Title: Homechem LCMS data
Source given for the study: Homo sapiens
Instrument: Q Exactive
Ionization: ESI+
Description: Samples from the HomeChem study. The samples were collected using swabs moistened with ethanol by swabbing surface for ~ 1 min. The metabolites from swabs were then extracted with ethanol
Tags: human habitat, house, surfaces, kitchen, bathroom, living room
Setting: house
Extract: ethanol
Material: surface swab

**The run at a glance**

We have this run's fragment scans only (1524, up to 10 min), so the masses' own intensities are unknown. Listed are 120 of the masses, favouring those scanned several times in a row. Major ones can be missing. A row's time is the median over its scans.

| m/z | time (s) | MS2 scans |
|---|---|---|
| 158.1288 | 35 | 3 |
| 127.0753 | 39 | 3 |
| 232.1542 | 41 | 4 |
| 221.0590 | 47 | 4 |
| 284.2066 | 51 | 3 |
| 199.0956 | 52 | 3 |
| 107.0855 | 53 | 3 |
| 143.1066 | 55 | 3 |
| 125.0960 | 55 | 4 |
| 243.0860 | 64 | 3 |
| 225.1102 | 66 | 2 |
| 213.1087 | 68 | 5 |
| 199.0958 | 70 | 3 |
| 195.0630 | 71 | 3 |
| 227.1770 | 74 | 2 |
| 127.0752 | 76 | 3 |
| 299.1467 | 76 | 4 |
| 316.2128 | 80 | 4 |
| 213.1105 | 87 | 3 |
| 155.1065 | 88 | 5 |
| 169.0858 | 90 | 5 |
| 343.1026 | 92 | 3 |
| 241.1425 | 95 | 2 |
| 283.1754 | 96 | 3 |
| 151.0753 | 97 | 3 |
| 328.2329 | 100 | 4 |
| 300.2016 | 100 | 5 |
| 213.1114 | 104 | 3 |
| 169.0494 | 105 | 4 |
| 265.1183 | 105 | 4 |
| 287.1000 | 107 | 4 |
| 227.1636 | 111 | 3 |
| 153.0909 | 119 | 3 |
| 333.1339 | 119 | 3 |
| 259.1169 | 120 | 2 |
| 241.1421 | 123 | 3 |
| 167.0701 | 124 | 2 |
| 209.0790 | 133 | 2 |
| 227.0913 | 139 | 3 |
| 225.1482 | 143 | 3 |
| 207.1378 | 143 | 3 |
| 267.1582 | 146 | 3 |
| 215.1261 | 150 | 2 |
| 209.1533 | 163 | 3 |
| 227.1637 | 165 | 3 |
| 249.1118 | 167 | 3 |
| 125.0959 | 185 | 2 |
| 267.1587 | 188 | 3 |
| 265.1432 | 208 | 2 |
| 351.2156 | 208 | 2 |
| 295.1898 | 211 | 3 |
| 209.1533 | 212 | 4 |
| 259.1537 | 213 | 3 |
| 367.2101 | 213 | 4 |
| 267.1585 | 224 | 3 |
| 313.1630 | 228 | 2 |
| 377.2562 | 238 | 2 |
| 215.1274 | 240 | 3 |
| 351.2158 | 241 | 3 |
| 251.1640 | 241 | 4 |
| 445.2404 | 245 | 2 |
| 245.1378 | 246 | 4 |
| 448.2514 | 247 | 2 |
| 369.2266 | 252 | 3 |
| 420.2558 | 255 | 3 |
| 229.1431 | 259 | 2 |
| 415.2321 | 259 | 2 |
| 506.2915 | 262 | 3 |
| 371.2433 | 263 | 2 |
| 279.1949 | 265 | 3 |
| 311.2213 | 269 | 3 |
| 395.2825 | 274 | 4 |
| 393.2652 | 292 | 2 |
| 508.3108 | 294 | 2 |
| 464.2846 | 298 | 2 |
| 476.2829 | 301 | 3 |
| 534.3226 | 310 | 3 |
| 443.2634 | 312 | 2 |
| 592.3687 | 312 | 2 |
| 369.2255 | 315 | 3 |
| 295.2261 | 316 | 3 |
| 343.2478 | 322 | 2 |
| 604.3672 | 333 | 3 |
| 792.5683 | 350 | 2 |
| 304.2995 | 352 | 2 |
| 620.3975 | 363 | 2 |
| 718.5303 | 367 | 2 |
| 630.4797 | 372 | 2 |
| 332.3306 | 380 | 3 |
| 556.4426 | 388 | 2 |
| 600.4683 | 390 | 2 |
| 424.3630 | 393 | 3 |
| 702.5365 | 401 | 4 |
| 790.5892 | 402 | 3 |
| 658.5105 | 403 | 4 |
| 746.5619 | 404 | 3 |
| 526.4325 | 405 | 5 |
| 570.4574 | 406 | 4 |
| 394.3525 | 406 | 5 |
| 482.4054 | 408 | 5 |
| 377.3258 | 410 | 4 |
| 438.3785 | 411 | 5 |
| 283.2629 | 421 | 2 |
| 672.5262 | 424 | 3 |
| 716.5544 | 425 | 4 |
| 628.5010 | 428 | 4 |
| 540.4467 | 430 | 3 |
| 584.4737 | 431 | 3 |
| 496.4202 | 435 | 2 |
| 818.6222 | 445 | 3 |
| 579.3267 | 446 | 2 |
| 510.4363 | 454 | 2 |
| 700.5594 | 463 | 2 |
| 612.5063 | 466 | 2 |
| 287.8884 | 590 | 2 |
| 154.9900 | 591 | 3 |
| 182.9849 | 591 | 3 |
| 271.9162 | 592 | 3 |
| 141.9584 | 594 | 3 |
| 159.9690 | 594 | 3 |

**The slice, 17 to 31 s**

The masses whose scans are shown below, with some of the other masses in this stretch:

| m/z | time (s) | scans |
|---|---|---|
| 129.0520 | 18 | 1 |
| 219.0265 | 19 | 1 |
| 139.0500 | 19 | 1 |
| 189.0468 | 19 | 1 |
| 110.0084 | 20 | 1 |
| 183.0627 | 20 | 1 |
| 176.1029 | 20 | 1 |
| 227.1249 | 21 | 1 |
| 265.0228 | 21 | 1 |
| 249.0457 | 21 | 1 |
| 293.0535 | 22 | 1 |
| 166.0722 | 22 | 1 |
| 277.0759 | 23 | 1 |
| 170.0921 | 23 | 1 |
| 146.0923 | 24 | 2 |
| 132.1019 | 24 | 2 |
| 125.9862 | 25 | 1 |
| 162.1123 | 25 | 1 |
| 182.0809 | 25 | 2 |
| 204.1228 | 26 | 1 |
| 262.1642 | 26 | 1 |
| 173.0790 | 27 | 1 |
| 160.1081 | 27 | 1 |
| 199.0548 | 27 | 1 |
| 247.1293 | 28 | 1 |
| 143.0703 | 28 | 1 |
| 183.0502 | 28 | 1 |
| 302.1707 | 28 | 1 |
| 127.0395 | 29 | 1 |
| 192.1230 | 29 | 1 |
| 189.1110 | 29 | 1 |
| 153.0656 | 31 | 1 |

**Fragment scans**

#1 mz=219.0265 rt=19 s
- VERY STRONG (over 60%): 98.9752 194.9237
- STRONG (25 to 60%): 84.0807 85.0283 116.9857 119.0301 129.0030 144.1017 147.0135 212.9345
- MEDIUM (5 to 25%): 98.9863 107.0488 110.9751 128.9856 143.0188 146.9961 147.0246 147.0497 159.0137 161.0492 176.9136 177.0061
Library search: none. No confident formula. Low-mass fragments fit 85.0283 C4H5O2+.

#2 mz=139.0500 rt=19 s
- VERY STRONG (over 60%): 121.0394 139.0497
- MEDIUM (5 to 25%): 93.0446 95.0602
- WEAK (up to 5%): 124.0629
Likely Urocanic acid, O=C(O)C=Cc1cnc[nH]1 (C6H6N2O2, [M+H]+). Confidence 0.81. Likely class: Azoles.
Annotated peaks:
- m/z 139.0497 C6H7N2O2+ (precursor)
- m/z 121.0394 C6H5N2O+ loss of H2O
- m/z 95.0602 C5H7N2+ loss of CO2
- m/z 93.0446 C5H5N2+ loss of CH2O2
Structure candidates for C6H6N2O2 [M+H]+, most likely first:
- 0.81 Urocanic acid, O=C(O)C=Cc1cnc[nH]1
- 0.19 not listed

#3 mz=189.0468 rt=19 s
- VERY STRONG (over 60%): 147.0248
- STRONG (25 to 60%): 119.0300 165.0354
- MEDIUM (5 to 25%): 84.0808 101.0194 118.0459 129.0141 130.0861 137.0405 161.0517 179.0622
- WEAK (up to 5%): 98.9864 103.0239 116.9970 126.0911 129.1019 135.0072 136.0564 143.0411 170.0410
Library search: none. No confident formula. Losses from the precursor: CO to 161.0517.

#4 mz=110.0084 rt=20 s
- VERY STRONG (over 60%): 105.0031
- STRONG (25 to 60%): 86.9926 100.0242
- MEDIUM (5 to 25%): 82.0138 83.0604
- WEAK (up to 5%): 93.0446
Probably not a sample metabolite as such: magnesium adduct ion, MgC3H4NO2+. Confidence 0.96.

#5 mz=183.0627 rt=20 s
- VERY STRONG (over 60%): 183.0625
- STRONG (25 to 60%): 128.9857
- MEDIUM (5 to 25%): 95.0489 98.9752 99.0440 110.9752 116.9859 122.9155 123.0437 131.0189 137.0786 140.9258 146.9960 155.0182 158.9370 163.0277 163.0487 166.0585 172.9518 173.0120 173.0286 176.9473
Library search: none. No confident formula. Low-mass fragments fit 99.0440 C5H7O2+.

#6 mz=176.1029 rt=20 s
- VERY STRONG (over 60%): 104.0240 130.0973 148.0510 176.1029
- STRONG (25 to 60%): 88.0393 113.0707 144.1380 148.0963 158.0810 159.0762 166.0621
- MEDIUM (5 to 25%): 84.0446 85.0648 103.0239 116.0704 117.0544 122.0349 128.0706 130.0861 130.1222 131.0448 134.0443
Ion formula probably C6H14N3O3+.

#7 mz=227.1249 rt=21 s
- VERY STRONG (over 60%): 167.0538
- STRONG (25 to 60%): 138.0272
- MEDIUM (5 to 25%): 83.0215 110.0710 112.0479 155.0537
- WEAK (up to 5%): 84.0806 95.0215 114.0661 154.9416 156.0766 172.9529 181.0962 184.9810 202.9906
Reads as siloxane background ion. Confidence 0.95.

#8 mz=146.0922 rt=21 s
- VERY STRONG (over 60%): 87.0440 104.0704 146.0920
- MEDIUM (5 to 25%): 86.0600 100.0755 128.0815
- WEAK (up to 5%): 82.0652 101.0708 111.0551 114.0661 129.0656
Ion C5H12N3O2+, likely [M+H]+ of C5H11N3O2; structure open. Confidence 0.97.
Annotated peaks:
- m/z 146.0920 C5H12N3O2+ (precursor)
- m/z 128.0815 C5H10N3O+ loss of H2O
- m/z 104.0704 C4H10NO2+ loss of CH2N2
- m/z 87.0440 C4H7O2+ loss of CH5N3
- m/z 86.0600 C4H8NO+ loss of CH4N2O
Structure candidates for C5H11N3O2 [M+H]+, most likely first:
- 0.22 4-guanidinobutanoic acid, NC(N)=NCCCC(=O)O
- 0.78 not listed

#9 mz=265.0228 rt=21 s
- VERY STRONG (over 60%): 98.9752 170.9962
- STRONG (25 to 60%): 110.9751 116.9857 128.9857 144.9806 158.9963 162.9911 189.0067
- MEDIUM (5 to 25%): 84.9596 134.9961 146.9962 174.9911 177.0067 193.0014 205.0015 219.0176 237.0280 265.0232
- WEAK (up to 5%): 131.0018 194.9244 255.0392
Probably not a sample metabolite as such: calcium adduct ion, CaC7H13O8+. Confidence 0.97.

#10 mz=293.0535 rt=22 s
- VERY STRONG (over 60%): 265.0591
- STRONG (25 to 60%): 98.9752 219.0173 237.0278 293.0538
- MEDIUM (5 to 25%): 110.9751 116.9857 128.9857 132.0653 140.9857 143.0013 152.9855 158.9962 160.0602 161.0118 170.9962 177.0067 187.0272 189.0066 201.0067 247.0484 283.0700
Probably not a sample metabolite as such: calcium adduct ion, CaC9H17O8+. Confidence 0.96.

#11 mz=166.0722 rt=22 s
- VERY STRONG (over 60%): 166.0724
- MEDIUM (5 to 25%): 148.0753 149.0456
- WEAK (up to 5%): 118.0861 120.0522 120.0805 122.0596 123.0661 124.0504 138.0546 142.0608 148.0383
Composition C6H8N5O+; not identified further. A better scan would help confirm this.

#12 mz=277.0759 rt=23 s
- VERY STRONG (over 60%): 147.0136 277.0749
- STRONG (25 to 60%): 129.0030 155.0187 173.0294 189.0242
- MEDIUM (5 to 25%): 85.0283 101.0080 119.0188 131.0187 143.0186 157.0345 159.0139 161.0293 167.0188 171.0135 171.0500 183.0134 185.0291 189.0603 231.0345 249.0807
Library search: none. No confident formula. Losses from the precursor: CO to 249.0807, C2H6O to 231.0345, C6H10O4 to 131.0187.

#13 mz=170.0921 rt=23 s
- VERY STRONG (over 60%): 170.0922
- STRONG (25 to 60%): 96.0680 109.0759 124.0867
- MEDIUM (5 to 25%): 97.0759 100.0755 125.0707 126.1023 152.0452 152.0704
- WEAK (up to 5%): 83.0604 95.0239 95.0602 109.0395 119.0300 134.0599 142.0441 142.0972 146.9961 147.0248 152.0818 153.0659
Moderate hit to 3-methylhistidine, Cn1cncc1CC(N)C(=O)O; C7H11N3O2 as [M+H]+. The formula is firmer than the structure. The spectrum does not separate it from 1-Methyl-L-histidine (Cn1cnc(CC(N)C(=O)O)c1). Class: Organic acids and derivatives / Carboxylic acids and derivatives.
Annotated peaks:
- m/z 170.0922 C7H12N3O2+ (precursor)
- m/z 153.0659 C7H9N2O2+ loss of NH3
- m/z 126.1023 C6H12N3+ loss of CO2
- m/z 125.0707 C6H9N2O+ loss of CH3NO
- m/z 124.0867 C6H10N3+ loss of CH2O2
- m/z 109.0759 C6H9N2+ loss of CH3NO2
- m/z 97.0759 C5H9N2+ loss of C2H3NO2
- m/z 95.0602 C5H7N2+ loss of C2H5NO2
- m/z 83.0604 C4H7N2+ loss of C3H5NO2

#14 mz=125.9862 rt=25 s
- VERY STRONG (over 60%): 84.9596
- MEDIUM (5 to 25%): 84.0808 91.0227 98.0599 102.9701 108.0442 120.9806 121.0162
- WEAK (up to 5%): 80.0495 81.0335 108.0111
Probably not a sample metabolite as such: calcium adduct ion, CaC3H4NO2+. Confidence 0.65.

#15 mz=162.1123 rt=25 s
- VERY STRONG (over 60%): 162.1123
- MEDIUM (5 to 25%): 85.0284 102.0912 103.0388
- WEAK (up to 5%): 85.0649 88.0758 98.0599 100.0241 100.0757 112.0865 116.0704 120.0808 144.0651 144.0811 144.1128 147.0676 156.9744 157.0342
Composition C7H16NO3+; not identified further. Confidence 1.00. Likely class: Organonitrogen compounds.
Annotated peaks:
- m/z 162.1123 C7H16NO3+ (precursor)
- m/z 116.0704 C5H10NO2+ loss of C2H6O
- m/z 103.0388 C4H7O3+ loss of C3H9N
- m/z 102.0912 C5H12NO+ loss of C2H4O2
- m/z 100.0757 C5H10NO+ loss of C2H6O2
- m/z 98.0599 C5H8NO+
- m/z 85.0284 C4H5O2+

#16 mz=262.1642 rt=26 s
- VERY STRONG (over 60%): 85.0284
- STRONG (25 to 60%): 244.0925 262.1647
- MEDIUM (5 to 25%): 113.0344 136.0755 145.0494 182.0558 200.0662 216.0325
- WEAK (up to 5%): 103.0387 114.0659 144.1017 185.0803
Fragments are those of a acylcarnitine. Mass fits CAR 5:0;O, C12H23NO5, as [M+H]+.
Annotated peaks:
- m/z 262.1647 C12H24NO5+ (precursor)
- m/z 145.0494 C6H9O4+
- m/z 144.1017 C7H14NO2+
- m/z 136.0755 C8H10NO+
- m/z 85.0284 C4H5O2+

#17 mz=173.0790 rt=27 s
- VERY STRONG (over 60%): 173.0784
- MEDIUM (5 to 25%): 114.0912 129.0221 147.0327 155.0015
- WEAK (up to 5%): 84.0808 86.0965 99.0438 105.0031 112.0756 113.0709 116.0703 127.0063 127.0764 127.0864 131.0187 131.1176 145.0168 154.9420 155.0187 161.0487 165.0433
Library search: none. No confident formula. Low-mass fragments fit 127.0864 C6H11N2O+, 116.0703 C5H10NO2+, 113.0709 C5H9N2O+, 99.0438 C5H7O2+.

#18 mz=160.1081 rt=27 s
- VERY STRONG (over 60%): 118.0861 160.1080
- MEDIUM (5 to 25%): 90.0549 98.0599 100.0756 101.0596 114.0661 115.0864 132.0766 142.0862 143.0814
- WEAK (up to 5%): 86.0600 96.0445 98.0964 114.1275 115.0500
Ion C6H14N3O2+, likely [M+H]+ of C6H13N3O2; structure open. Confidence 0.96. Likely class: Carboxylic acids and derivatives.
Annotated peaks:
- m/z 160.1080 C6H14N3O2+ (precursor)
- m/z 143.0814 C6H11N2O2+ loss of NH3
- m/z 132.0766 C4H10N3O2+ loss of C2H4
- m/z 118.0861 C5H12NO2+ loss of CH2N2
- m/z 115.0864 C5H11N2O+ loss of CH3NO
- m/z 114.0661 C4H8N3O+ loss of C2H6O
- m/z 101.0596 C5H9O2+ loss of CH5N3
- m/z 100.0756 C5H10NO+ loss of CH4N2O
- m/z 98.0599 C5H8NO+ loss of CH6N2O
- m/z 90.0549 C3H8NO2+ loss of C3H6N2
Structure candidates for C6H13N3O2 [M+H]+, most likely first:
- 0.49 ethyl 2-[carbamimidoyl(methyl)amino]acetate, CCOC(=O)CN(C)C(=N)N
- 0.51 not listed

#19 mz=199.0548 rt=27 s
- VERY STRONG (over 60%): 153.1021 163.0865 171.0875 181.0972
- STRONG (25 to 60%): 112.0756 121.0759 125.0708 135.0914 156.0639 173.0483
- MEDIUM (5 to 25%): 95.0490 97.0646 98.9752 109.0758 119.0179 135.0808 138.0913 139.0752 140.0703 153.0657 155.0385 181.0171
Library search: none. No confident formula. Low-mass fragments fit 153.0657 C7H9N2O2+, 140.0703 C7H10NO2+, 135.0914 C8H11N2+, 125.0708 C6H9N2O+, 121.0759 C7H9N2+, 112.0756 C6H10NO+, 109.0758 C6H9N2+, 97.0646 C6H9O+, 95.0490 C6H7O+.

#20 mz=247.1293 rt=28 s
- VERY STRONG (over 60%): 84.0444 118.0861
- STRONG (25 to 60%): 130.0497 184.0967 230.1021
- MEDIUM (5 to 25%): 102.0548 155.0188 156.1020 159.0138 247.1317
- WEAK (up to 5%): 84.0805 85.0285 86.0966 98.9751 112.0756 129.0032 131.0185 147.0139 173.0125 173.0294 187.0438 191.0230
Likely gamma-glutamylvaline, CC(C)C(NC(=O)CCC(N)C(=O)O)C(=O)O (C10H18N2O5, [M+H]+). Confidence 0.71.
Annotated peaks:
- m/z 230.1021 C10H16NO5+ loss of NH3
- m/z 184.0967 C9H14NO3+ loss of CH5NO2
- m/z 156.1020 C8H14NO2+ loss of C2H5NO3
- m/z 130.0497 C5H8NO3+
- m/z 118.0861 C5H12NO2+
- m/z 102.0548 C4H8NO2+
- m/z 84.0444 C4H6NO+
Structure candidates for C10H18N2O5 [M+H]+, most likely first:
- 0.71 gamma-glutamylvaline, CC(C)C(NC(=O)CCC(N)C(=O)O)C(=O)O
- 0.08 2-amino-5-[[(1S)-1-carboxybutyl]amino]-5-oxopentanoic acid, CCCC(NC(=O)CCC(N)C(=O)O)C(=O)O
- 0.21 not listed

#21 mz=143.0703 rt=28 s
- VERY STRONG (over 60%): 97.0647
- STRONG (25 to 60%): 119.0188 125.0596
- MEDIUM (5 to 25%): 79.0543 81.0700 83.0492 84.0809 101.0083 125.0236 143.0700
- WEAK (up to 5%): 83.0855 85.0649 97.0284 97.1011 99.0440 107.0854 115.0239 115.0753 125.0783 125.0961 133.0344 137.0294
Ion C7H11O3+, likely [M+H]+ of C7H10O3; structure open. Confidence 0.70.
Annotated peaks:
- m/z 143.0700 C7H11O3+ (precursor)
- m/z 125.0596 C7H9O2+ loss of H2O
- m/z 97.0647 C6H9O+ loss of CH2O2
- m/z 85.0649 C5H9O+ loss of C2H2O2
- m/z 83.0492 C5H7O+ loss of C2H4O2
- m/z 81.0700 C6H9+ loss of CH2O3
- m/z 79.0543 C6H7+ loss of CH2O2 + H2O

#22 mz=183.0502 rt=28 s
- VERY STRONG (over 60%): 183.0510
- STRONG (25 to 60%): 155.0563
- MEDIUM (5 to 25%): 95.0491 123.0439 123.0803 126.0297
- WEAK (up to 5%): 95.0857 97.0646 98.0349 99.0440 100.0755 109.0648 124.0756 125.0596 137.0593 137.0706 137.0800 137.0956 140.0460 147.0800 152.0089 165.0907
Ion formula probably C6H7N4O3+. Confidence 0.68.
Annotated peaks:
- m/z 183.0510 C6H7N4O3+ (precursor)
- m/z 155.0563 C5H7N4O2+ loss of CO
- m/z 140.0460 C5H6N3O2+ loss of HNCO
- m/z 126.0297 C4H4N3O2+ loss of C2H3NO
- m/z 98.0349 C3H4N3O+ loss of C3H3NO2

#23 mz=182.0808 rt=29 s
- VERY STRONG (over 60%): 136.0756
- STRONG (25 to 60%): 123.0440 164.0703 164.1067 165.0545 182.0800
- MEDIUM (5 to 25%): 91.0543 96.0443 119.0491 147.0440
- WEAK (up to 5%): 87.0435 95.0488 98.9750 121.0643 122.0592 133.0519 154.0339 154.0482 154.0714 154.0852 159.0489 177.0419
Ion C9H12NO3+, likely [M+H]+ of C9H11NO3; structure open. Confidence 0.71.
Annotated peaks:
- m/z 182.0800 C9H12NO3+ (precursor)
- m/z 165.0545 C9H9O3+ loss of NH3
- m/z 164.0703 C9H10NO2+ loss of H2O
- m/z 147.0440 C9H7O2+ loss of H2O + NH3
- m/z 136.0756 C8H10NO+ loss of CH2O2
- m/z 123.0440 C7H7O2+ loss of C2H5NO
- m/z 119.0491 C8H7O+ loss of CH5NO2
- m/z 96.0443 C5H6NO+ loss of C4H6O2
- m/z 91.0543 C7H7+ loss of C2H5NO3
- m/z 87.0435 C4H7O2+ loss of C5H5NO
Structure candidates for C9H11NO3 [M+H]+, most likely first:
- 0.11 Tyrosine, NC(Cc1ccc(O)cc1)C(=O)O
- 0.05 2-[(2-hydroxyphenyl)methylamino]acetic acid, O=C(O)CNCc1ccccc1O
- 0.84 not listed

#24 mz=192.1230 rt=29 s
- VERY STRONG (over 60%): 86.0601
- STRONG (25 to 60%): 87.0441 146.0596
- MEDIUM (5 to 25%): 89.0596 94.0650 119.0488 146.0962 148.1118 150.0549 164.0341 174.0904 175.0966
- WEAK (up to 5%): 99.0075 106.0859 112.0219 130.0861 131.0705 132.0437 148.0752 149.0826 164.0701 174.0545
Tentatively 2-(2-hydroxyethoxy)ethyl 4-aminobutanoate, NCCCC(=O)OCCOCCO (C8H17NO4, [M+H]+). Confidence 0.52.
Annotated peaks:
- m/z 175.0966 C8H15O4+ loss of NH3
- m/z 130.0861 C6H12NO2+ loss of C2H6O2
- m/z 99.0075 C4H3O3+
- m/z 94.0650 C6H8N+
- m/z 89.0596 C4H9O2+
- m/z 87.0441 C4H7O2+
- m/z 86.0601 C4H8NO+
Structure candidates for C8H17NO4 [M+H]+, most likely first:
- 0.52 2-(2-hydroxyethoxy)ethyl 4-aminobutanoate, NCCCC(=O)OCCOCCO
- 0.48 not listed

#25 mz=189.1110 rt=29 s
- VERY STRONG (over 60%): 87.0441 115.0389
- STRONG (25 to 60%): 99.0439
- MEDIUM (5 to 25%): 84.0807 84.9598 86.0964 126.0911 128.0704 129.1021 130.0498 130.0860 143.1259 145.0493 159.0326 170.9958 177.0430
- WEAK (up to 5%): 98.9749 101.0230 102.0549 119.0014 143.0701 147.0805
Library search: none. No confident formula. Low-mass fragments fit 130.0860 C6H12NO2+, 130.0498 C5H8NO3+, 129.1021 C6H13N2O+, 128.0704 C6H10NO2+, 126.0911 C7H12NO+, 115.0389 C5H7O3+, 99.0439 C5H7O2+, 87.0441 C4H7O2+, 86.0964 C5H12N+, 84.0807 C5H10N+.

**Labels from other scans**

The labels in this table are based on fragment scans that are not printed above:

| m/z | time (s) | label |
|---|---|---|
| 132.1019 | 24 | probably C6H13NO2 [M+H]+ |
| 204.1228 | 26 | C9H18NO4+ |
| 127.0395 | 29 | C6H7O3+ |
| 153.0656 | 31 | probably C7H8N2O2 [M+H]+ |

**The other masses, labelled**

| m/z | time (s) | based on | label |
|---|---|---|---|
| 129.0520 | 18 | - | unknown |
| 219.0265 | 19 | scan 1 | unknown |
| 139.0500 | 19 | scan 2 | likely Urocanic acid, C6H6N2O2 [M+H]+ |
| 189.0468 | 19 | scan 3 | unknown |
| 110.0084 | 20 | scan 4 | probably a magnesium adduct ion |
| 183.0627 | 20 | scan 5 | unknown |
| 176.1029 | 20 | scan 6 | tentatively C6H14N3O3+ |
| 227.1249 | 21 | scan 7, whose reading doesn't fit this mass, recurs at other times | unknown (perhaps background, or a peak's tail) |
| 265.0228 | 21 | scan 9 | probably a calcium adduct ion |
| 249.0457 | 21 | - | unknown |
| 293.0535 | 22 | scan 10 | probably a calcium adduct ion |
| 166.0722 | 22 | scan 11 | probably C6H8N5O+ |
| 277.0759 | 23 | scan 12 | unknown |
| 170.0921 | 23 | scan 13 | tentatively 3-methylhistidine or an isomer, C7H11N3O2 [M+H]+ |
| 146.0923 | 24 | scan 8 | probably C5H11N3O2 [M+H]+ |
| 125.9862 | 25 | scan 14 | probably a calcium adduct ion |
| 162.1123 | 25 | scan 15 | C7H16NO3+ |
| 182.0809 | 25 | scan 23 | probably C9H11NO3 [M+H]+ |
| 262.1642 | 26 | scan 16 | CAR 5:0;O, C12H23NO5 [M+H]+ |
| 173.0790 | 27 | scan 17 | unknown |
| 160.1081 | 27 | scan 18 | probably C6H13N3O2 [M+H]+ |
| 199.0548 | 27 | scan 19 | unknown |
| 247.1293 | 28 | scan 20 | likely gamma-glutamylvaline, C10H18N2O5 [M+H]+ |
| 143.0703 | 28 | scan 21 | probably C7H10O3 [M+H]+ |
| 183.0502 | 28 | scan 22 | tentatively C6H7N4O3+ |
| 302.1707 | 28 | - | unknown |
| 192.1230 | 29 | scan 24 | tentatively 2-(2-hydroxyethoxy)ethyl 4-aminobutanoate, C8H17NO4 [M+H]+ |
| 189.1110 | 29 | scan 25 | unknown |